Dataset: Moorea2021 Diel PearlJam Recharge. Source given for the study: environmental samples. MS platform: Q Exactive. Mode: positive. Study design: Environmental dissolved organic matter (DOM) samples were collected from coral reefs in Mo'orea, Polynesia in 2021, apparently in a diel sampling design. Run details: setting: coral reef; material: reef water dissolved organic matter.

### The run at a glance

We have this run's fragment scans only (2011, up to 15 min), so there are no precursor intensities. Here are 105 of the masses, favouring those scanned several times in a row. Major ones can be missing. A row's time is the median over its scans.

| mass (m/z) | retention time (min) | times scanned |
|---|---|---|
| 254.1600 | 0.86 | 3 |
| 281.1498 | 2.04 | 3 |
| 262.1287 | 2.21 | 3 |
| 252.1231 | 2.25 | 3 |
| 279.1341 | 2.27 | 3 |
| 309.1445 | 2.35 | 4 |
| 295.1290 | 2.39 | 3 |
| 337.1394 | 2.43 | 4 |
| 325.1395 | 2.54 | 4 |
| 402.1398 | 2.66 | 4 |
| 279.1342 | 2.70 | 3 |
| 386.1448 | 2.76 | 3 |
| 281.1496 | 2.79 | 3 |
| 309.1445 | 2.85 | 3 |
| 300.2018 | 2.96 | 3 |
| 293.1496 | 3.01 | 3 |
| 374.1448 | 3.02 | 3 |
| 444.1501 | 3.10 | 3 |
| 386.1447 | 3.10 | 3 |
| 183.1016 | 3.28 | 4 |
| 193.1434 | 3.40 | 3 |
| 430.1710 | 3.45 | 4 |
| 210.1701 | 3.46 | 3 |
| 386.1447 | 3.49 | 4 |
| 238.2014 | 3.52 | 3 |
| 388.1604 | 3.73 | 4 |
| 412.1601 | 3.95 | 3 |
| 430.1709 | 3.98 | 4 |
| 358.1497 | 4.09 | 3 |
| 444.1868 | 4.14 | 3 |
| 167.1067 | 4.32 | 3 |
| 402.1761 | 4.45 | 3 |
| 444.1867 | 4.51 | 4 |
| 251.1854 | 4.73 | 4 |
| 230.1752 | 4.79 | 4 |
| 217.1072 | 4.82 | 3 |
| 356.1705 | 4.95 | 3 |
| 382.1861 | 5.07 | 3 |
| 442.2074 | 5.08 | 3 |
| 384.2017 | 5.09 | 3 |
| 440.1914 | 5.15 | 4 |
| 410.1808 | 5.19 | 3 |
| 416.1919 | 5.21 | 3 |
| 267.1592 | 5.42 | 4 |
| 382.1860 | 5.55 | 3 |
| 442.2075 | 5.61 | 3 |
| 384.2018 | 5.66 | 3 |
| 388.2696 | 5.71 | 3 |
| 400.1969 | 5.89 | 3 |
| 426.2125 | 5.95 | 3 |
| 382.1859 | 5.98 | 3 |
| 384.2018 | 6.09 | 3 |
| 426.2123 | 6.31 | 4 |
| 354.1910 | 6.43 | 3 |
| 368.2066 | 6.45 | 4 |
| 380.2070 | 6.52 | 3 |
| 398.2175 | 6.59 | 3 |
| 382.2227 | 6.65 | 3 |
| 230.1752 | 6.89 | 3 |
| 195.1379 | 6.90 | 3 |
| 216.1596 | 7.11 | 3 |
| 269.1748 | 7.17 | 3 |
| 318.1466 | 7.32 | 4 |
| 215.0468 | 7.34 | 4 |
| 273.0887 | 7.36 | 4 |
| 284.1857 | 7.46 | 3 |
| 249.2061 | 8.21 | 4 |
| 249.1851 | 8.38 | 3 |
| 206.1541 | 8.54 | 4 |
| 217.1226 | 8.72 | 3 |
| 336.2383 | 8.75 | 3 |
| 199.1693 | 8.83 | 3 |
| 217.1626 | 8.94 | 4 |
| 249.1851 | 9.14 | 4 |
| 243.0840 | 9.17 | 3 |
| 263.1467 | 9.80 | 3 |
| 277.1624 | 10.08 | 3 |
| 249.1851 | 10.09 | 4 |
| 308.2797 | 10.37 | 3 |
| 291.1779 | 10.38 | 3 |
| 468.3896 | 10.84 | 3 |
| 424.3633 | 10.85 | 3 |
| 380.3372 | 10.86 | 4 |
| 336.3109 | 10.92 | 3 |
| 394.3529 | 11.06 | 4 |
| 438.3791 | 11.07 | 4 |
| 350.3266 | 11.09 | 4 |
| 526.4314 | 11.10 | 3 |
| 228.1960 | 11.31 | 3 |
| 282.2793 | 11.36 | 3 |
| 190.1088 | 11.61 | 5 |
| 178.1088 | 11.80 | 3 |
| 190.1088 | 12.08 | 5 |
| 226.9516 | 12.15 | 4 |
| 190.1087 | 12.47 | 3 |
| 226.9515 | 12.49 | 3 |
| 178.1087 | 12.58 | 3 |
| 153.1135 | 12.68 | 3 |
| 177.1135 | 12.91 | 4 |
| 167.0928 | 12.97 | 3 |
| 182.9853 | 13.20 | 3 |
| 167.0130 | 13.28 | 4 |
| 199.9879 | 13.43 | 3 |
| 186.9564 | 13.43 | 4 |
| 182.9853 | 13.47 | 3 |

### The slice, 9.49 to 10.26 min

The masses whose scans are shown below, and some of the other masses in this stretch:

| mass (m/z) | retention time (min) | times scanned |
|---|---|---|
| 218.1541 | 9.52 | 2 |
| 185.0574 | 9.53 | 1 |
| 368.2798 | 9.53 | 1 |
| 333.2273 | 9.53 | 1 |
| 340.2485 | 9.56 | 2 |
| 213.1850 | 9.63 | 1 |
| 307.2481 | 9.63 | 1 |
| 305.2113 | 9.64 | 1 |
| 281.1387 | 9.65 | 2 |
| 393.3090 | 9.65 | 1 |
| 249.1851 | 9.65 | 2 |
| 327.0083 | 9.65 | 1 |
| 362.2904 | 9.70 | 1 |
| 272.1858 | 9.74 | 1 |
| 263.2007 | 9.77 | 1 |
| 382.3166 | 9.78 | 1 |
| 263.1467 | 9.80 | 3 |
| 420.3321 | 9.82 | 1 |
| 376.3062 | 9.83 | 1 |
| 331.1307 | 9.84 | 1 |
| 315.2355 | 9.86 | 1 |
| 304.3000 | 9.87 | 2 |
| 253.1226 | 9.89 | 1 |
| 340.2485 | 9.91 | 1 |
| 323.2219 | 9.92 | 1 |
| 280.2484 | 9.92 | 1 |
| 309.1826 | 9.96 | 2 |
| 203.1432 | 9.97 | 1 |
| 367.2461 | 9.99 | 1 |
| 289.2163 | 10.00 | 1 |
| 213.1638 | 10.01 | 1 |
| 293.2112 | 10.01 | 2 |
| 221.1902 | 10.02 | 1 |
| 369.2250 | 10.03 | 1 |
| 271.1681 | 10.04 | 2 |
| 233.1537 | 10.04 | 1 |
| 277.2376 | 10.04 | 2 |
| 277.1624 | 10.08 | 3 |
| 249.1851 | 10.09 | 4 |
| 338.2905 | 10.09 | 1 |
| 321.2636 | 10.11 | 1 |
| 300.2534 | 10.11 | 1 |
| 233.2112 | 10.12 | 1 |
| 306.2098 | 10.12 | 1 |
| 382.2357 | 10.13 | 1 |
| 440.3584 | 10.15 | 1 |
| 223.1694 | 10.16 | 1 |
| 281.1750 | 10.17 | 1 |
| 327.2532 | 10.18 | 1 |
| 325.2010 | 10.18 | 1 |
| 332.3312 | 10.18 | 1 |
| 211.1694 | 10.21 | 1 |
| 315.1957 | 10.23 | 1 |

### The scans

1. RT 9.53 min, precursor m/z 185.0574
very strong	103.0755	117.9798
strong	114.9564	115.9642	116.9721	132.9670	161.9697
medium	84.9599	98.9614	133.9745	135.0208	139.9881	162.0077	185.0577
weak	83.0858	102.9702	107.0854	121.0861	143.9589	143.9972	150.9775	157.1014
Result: Ion formula probably C10H10NaO2+. Another ion of the same compound would help confirm this. Some main peaks are unassigned, so the spectrum may be mixed.

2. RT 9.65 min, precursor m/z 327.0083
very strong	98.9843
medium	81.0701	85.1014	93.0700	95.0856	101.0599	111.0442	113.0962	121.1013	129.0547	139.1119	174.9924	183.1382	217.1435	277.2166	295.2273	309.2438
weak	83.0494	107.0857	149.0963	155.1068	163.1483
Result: C9H19Cl3O4P+; most likely C9H18Cl3O4P as [M+H]+. No structure assigned.
Assigned peaks:
- 139.1119 C9H15O+
- 121.1013 C9H13+
- 113.0962 C7H13O+
- 107.0857 C8H11+
- 95.0856 C7H11+
- 93.0700 C7H9+
- 85.1014 C6H13+
- 81.0701 C6H9+

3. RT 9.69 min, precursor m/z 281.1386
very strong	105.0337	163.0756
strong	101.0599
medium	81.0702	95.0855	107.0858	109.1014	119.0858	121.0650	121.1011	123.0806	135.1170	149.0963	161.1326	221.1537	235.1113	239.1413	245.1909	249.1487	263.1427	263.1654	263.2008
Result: C15H21O5+; most likely C15H20O5 as [M+H]+. No structure assigned. A better scan would help confirm this.
Assigned peaks:
- 163.0756 C10H11O2+
- 161.1326 C12H17+
- 149.0963 C10H13O+
- 135.1170 C10H15+
- 123.0806 C8H11O+
- 121.1011 C9H13+
- 121.0650 C8H9O+
- 119.0858 C9H11+
- 109.1014 C8H13+
- 107.0858 C8H11+
- 105.0337 C7H5O+
- 101.0599 C5H9O2+
- 95.0855 C7H11+
- 81.0702 C6H9+

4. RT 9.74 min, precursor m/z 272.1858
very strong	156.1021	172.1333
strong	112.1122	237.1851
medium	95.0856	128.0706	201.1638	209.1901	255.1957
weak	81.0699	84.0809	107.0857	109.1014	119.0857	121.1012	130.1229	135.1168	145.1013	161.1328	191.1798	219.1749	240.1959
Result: C14H26NO4+; most likely C14H25NO4 as [M+H]+. No structure assigned.
Assigned peaks:
- 172.1333 C9H18NO2+
- 161.1328 C12H17+
- 156.1021 C8H14NO2+
- 135.1168 C10H15+
- 128.0706 C6H10NO2+
- 112.1122 C7H14N+
- 95.0856 C7H11+

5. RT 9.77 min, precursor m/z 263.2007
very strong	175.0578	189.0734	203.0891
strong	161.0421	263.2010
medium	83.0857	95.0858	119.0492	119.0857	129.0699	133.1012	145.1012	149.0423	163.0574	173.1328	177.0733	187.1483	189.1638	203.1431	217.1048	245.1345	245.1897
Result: Ion formula probably C17H27O2+.

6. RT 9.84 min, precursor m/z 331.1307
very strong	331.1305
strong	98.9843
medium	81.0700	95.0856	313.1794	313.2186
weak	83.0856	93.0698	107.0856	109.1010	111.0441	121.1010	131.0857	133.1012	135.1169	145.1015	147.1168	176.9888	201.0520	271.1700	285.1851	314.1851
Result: Low-mass fragments fit 147.1168 C11H15+, 145.1015 C11H13+, 135.1169 C10H15+, 133.1012 C10H13+, 131.0857 C10H11+, 121.1010 C9H13+, 111.0441 C6H7O2+, 109.1010 C8H13+, 107.0856 C8H11+, 95.0856 C7H11+, 93.0698 C7H9+, 83.0856 C6H11+, 81.0700 C6H9+. Formula candidates: C15H24O6P+, score 0.40. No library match.

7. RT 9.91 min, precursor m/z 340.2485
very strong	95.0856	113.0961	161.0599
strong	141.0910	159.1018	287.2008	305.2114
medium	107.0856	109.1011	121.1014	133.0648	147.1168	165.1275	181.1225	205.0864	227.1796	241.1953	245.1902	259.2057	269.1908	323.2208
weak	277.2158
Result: C19H34NO4+; most likely C19H30O4 as [M+NH4]+. No structure assigned.
Assigned peaks:
- 305.2114 C19H29O3+ loss of H2O + NH3
- 287.2008 C19H27O2+ loss of 2 H2O + NH3
- 277.2158 C18H29O2+ loss of CH5NO2
- 269.1908 C19H25O+
- 259.2057 C18H27O+
- 245.1902 C17H25O+
- 241.1953 C18H25+
- 227.1796 C17H23+
- 181.1225 C11H17O2+
- 165.1275 C11H17O+
- 161.0599 C10H9O2+
- 159.1018 C8H15O3+
- 147.1168 C11H15+
- 141.0910 C8H13O2+
- 133.0648 C9H9O+
- 121.1014 C9H13+
- 113.0961 C7H13O+
- 109.1011 C8H13+
- 107.0856 C8H11+
- 95.0856 C7H11+

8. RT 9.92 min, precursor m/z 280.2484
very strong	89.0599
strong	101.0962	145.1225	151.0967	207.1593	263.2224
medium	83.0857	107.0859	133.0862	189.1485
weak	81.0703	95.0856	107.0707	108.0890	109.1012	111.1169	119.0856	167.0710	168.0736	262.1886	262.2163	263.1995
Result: Likely 1-[2-[2-(2-butoxyethoxy)ethoxy]ethoxy]butane, CCCCOCCOCCOCCOCCCC (C14H30O4, [M+NH4]+).
Candidates for C14H30O4 [M+NH4]+, with the chance of each:
- 1-[2-[2-(2-butoxyethoxy)ethoxy]ethoxy]butane, CCCCOCCOCCOCCOCCCC 0.71
- CC(C)COCCOCCOCCOCC(C)C 0.04
- something else 0.25
Assigned peaks:
- 263.2224 C14H31O4+ loss of NH3
- 207.1593 C10H23O4+ (*OCCOCCOCCOCCCC)
- 151.0967 C6H15O4+
- 145.1225 C8H17O2+ (*CCOCCOCCCC)
- 109.1012 C8H13+
- 107.0859 C8H11+
- 107.0707 C4H11O3+
- 101.0962 C6H13O+ (*CCOCCCC)
- 83.0857 C6H11+

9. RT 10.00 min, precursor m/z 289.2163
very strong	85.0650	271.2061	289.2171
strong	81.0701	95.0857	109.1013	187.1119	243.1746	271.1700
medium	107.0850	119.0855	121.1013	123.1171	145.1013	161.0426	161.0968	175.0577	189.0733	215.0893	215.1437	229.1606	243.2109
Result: Composition C19H29O2+; not identified further.
Assigned peaks:
- 289.2171 C19H29O2+ precursor
- 271.2061 C19H27O+ loss of H2O
- 243.2109 C18H27+ loss of CH2O2
- 243.1746 C17H23O+ loss of C2H6O
- 215.1437 C15H19O+ loss of C4H10O
- 187.1119 C13H15O+
- 161.0968 C11H13O+
- 145.1013 C11H13+
- 123.1171 C9H15+
- 121.1013 C9H13+
- 119.0855 C9H11+
- 109.1013 C8H13+
- 107.0850 C8H11+
- 95.0857 C7H11+
- 85.0650 C5H9O+
- 81.0701 C6H9+

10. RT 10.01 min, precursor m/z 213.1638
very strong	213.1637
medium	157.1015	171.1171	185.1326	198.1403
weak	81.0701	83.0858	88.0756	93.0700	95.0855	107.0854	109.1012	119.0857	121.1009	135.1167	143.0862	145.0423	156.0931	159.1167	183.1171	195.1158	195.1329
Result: Composition C16H21+; not identified further.
Assigned peaks:
- 213.1637 C16H21+ precursor
- 198.1403 C15H18+•
- 185.1326 C14H17+ loss of C2H4
- 183.1171 C14H15+ loss of C2H6
- 171.1171 C13H15+ loss of C3H6
- 159.1167 C12H15+ loss of C4H6
- 157.1015 C12H13+ loss of C4H8
- 156.0931 C12H12+•
- 143.0862 C11H11+ loss of C5H10
- 135.1167 C10H15+ loss of C6H6
- 121.1009 C9H13+ loss of C7H8
- 119.0857 C9H11+ loss of C7H10
- 109.1012 C8H13+
- 107.0854 C8H11+
- 95.0855 C7H11+
- 93.0700 C7H9+
- 83.0858 C6H11+
- 81.0701 C6H9+

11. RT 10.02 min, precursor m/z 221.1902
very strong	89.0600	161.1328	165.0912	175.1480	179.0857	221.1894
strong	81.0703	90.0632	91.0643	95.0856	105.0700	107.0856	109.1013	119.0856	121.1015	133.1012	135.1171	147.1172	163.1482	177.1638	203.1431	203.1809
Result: Composition C15H25O+; not identified further.
Assigned peaks:
- 221.1894 C15H25O+ precursor
- 177.1638 C13H21+ loss of C2H4O
- 175.1480 C13H19+ loss of C2H6O
- 163.1482 C12H19+ loss of C3H6O
- 161.1328 C12H17+ loss of C3H8O
- 147.1172 C11H15+ loss of C4H10O
- 135.1171 C10H15+ loss of C5H10O
- 133.1012 C10H13+ loss of C5H12O
- 121.1015 C9H13+
- 119.0856 C9H11+
- 109.1013 C8H13+
- 107.0856 C8H11+
- 105.0700 C8H9+
- 95.0856 C7H11+
- 81.0703 C6H9+

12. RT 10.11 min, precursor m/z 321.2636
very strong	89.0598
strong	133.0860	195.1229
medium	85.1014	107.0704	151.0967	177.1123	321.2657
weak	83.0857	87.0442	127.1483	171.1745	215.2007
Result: Composition C17H37O5+; not identified further. Likely class: Organooxygen compounds.
Assigned peaks:
- 321.2657 C17H37O5+ precursor
- 195.1229 C8H19O5+
- 151.0967 C6H15O4+
- 107.0704 C4H11O3+
- 85.1014 C6H13+

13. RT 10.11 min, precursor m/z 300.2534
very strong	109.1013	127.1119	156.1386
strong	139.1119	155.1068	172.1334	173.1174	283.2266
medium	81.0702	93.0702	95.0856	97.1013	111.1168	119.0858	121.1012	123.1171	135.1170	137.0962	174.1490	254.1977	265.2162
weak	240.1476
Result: Composition C17H34NO3+; not identified further.
Assigned peaks:
- 283.2266 C17H31O3+ loss of NH3
- 265.2162 C17H29O2+ loss of H2O + NH3
- 174.1490 C9H20NO2+
- 173.1174 C9H17O3+
- 172.1334 C9H18NO2+
- 156.1386 C9H18NO+
- 155.1068 C9H15O2+
- 139.1119 C9H15O+
- 137.0962 C9H13O+
- 135.1170 C10H15+
- 127.1119 C8H15O+
- 123.1171 C9H15+
- 121.1012 C9H13+
- 119.0858 C9H11+
- 111.1168 C8H15+
- 109.1013 C8H13+
- 97.1013 C7H13+
- 95.0856 C7H11+
- 93.0702 C7H9+
- 81.0702 C6H9+

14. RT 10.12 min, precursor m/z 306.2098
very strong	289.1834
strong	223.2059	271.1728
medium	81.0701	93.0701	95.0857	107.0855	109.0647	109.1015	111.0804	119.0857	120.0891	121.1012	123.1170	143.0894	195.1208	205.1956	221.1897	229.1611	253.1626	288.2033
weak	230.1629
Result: C15H32NO3S+; most likely C15H28O3S as [M+NH4]+. No structure assigned.
Assigned peaks:
- 289.1834 C15H29O3S+ loss of NH3
- 271.1728 C15H27O2S+ loss of H2O + NH3
- 253.1626 C15H25OS+ loss of 2 H2O + NH3
- 223.2059 C15H27O+
- 221.1897 C15H25O+
- 205.1956 C15H25+
- 195.1208 C12H19S+
- 143.0894 C8H15S+
- 123.1170 C9H15+
- 121.1012 C9H13+
- 119.0857 C9H11+
- 111.0804 C7H11O+
- 109.1015 C8H13+
- 109.0647 C7H9O+
- 107.0855 C8H11+
- 95.0857 C7H11+
- 93.0701 C7H9+
- 81.0701 C6H9+

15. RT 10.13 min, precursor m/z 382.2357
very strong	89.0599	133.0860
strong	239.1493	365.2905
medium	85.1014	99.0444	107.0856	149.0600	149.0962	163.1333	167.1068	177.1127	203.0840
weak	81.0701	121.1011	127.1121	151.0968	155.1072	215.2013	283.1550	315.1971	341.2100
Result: Low-mass fragments fit 167.1068 C10H15O2+, 163.1333 C8H19O3+, 149.0962 C10H13O+, 133.0860 C6H13O3+, 107.0856 C8H11+, 99.0444 C5H7O2+, 89.0599 C4H9O2+, 85.1014 C6H13+. Often a marker: 133.0860 (polyethylene glycol unit), 89.0599 (polyethylene glycol unit); isomers are possible. Formula candidates: C17H37NO6P+, score 0.11. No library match.

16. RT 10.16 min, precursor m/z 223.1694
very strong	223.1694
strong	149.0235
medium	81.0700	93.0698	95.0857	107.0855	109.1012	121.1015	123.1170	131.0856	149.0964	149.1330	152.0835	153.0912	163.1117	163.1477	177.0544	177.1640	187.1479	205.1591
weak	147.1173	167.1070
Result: C14H23O2+; most likely C14H22O2 as [M+H]+. No structure assigned.
Assigned peaks:
- 223.1694 C14H23O2+ precursor
- 205.1591 C14H21O+ loss of H2O
- 187.1479 C14H19+ loss of 2 H2O
- 177.1640 C13H21+ loss of CH2O2
- 167.1070 C10H15O2+ loss of C4H8
- 163.1477 C12H19+ loss of C2H4O2
- 163.1117 C11H15O+ loss of C3H8O
- 153.0912 C9H13O2+ loss of C5H10
- 152.0835 C9H12O2+•
- 149.1330 C11H17+ loss of C3H6O2
- 149.0964 C10H13O+ loss of C4H10O
- 147.1173 C11H15+ loss of C3H8O2
- 123.1170 C9H15+
- 121.1015 C9H13+
- 109.1012 C8H13+
- 107.0855 C8H11+
- 95.0857 C7H11+
- 93.0698 C7H9+
- 81.0700 C6H9+

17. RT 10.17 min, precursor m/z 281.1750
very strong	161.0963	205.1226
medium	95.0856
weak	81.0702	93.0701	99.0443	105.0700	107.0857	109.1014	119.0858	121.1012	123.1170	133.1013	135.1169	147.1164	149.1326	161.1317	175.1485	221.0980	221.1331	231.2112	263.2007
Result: C16H25O4+; most likely C16H24O4 as [M+H]+. No structure assigned.
Candidates for C16H24O4 [M+H]+, with the chance of each:
- COCCOCCOC(=O)c1ccc(C(C)(C)C)cc1 (in silico) 0.18
- something else 0.82
Assigned peaks:
- 205.1226 C13H17O2+ loss of C3H8O2
- 161.0963 C11H13O+
- 109.1014 C8H13+
- 95.0856 C7H11+

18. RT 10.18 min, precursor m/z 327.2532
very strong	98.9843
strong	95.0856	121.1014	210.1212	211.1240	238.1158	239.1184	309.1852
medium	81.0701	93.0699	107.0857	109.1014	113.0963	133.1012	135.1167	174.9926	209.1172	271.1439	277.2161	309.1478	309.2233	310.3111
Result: Composition C19H35O4+; not identified further. A better scan would help confirm this. Some main peaks are unassigned, so the spectrum may be mixed.

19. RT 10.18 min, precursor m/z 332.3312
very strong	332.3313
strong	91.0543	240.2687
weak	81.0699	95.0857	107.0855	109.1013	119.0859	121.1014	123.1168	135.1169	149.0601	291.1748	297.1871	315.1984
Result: Composition C23H42N+; not identified further.
Assigned peaks:
- 332.3313 C23H42N+ precursor
- 240.2687 C16H34N+ loss of C7H8
- 91.0543 C7H7+

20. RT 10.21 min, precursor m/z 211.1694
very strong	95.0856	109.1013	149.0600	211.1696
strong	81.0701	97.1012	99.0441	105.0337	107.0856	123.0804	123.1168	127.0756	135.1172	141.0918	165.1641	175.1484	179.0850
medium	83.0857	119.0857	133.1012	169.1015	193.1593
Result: C13H23O2+; most likely C13H22O2 as [M+H]+. No structure assigned.
Assigned peaks:
- 211.1696 C13H23O2+ precursor
- 193.1593 C13H21O+ loss of H2O
- 175.1484 C13H19+ loss of 2 H2O
- 165.1641 C12H21+ loss of CH2O2
- 141.0918 C8H13O2+ loss of C5H10
- 135.1172 C10H15+ loss of C3H8O2
- 133.1012 C10H13+
- 127.0756 C7H11O2+ loss of C6H12
- 123.1168 C9H15+ loss of C4H8O2
- 123.0804 C8H11O+ loss of C5H12O
- 109.1013 C8H13+
- 107.0856 C8H11+
- 99.0441 C5H7O2+
- 97.1012 C7H13+
- 95.0856 C7H11+
- 83.0857 C6H11+
- 81.0701 C6H9+

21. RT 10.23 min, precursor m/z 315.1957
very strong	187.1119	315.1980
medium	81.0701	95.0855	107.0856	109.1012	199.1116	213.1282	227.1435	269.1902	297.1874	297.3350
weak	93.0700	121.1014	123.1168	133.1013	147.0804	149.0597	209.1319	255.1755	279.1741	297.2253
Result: Formula C20H26O3, ion [M+H]+. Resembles 1,4a-dimethyl-9-oxo-7-propan-2-yl-3,4,10,10a-tetrahydro-2H-phenanthrene-1-carboxylic acid (C12(C)CCCC(C)(C(=O)O)C1CC(=O)c1cc(C(C)C)ccc12) but not peak for peak; possibly an isomer.
Assigned peaks:
- 315.1980 C20H27O3+ precursor
- 269.1902 C19H25O+ loss of CH2O2
- 227.1435 C16H19O+ loss of C4H8O2
- 213.1282 C15H17O+
- 209.1319 C16H17+
- 199.1116 C14H15O+
- 187.1119 C13H15O+
- 147.0804 C10H11O+

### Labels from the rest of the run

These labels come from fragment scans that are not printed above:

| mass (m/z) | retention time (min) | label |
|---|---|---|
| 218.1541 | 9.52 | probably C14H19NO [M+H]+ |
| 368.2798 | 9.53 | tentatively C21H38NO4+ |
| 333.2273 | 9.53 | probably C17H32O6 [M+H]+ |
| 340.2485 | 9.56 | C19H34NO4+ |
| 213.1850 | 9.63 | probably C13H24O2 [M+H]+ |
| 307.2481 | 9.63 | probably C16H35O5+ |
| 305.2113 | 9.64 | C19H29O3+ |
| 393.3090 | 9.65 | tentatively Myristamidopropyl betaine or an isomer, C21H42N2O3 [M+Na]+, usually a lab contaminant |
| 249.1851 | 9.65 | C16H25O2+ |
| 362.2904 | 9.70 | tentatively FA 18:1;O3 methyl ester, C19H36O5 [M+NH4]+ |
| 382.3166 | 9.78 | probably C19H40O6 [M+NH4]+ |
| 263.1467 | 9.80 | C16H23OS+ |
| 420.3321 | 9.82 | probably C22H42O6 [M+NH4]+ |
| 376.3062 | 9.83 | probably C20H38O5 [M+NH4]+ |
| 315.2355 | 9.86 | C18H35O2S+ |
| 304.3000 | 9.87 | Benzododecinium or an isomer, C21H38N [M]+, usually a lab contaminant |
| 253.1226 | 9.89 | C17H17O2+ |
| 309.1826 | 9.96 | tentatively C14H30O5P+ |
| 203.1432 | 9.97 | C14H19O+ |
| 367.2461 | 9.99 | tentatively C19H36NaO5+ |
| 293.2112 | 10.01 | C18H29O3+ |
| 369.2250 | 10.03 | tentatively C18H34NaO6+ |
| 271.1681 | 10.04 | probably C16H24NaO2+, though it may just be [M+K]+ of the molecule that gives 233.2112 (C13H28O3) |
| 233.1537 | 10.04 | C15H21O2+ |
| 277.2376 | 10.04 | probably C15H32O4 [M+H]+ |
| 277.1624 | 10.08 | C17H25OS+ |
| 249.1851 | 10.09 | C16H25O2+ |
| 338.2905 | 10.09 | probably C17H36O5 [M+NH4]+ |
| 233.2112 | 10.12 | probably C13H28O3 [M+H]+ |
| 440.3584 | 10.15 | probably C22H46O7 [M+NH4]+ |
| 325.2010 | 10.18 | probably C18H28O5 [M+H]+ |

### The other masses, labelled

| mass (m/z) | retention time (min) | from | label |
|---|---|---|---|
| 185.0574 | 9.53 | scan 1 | tentatively C10H10NaO2+ (the spectrum may be mixed) |
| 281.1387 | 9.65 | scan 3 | probably C15H20O5 [M+H]+ |
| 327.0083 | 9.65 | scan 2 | probably C9H18Cl3O4P [M+H]+ |
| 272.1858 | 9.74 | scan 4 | probably C14H25NO4 [M+H]+ |
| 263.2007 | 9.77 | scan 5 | tentatively C17H27O2+ |
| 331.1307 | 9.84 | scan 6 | unlabelled |
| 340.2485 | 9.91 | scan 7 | probably C19H30O4 [M+NH4]+ |
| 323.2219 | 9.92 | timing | probably [M+H]+ of the molecule that gives 340.2485 (C19H30O4) |
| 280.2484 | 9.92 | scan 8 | likely 1-[2-[2-(2-butoxyethoxy)ethoxy]ethoxy]butane, C14H30O4 [M+NH4]+, usually a lab contaminant |
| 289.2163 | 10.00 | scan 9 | C19H29O2+ |
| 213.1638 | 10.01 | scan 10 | C16H21+ |
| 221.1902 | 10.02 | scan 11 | C15H25O+ |
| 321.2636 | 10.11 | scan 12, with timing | probably [M+H]+ of the molecule that gives 338.2905 (C17H36O5) |
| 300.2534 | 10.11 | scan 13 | C17H34NO3+ |
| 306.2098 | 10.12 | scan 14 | probably C15H28O3S [M+NH4]+ |
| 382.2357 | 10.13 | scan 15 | unlabelled |
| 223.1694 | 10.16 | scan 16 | probably C14H22O2 [M+H]+ |
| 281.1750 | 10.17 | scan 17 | probably C16H24O4 [M+H]+ |
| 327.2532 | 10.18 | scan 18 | probably C19H35O4+ (the spectrum may be mixed) |
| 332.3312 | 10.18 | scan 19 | C23H42N+ |
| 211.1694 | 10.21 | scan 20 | probably C13H22O2 [M+H]+ |
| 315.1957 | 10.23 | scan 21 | tentatively 1,4a-dimethyl-9-oxo-7-propan-2-yl-3,4,10,10a-tetrahydro-2H-phenanthrene-1-carboxylic acid or an isomer, C20H26O3 [M+H]+ |

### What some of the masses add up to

- At 9.91 min, 2 masses probably come from one molecule, C19H30O4: 340.2485 [M+NH4]+ and 323.2219 [M+H]+.
- At 10.09 min, 2 masses probably come from one molecule, C17H36O5: 338.2905 [M+NH4]+ and 321.2636 [M+H]+.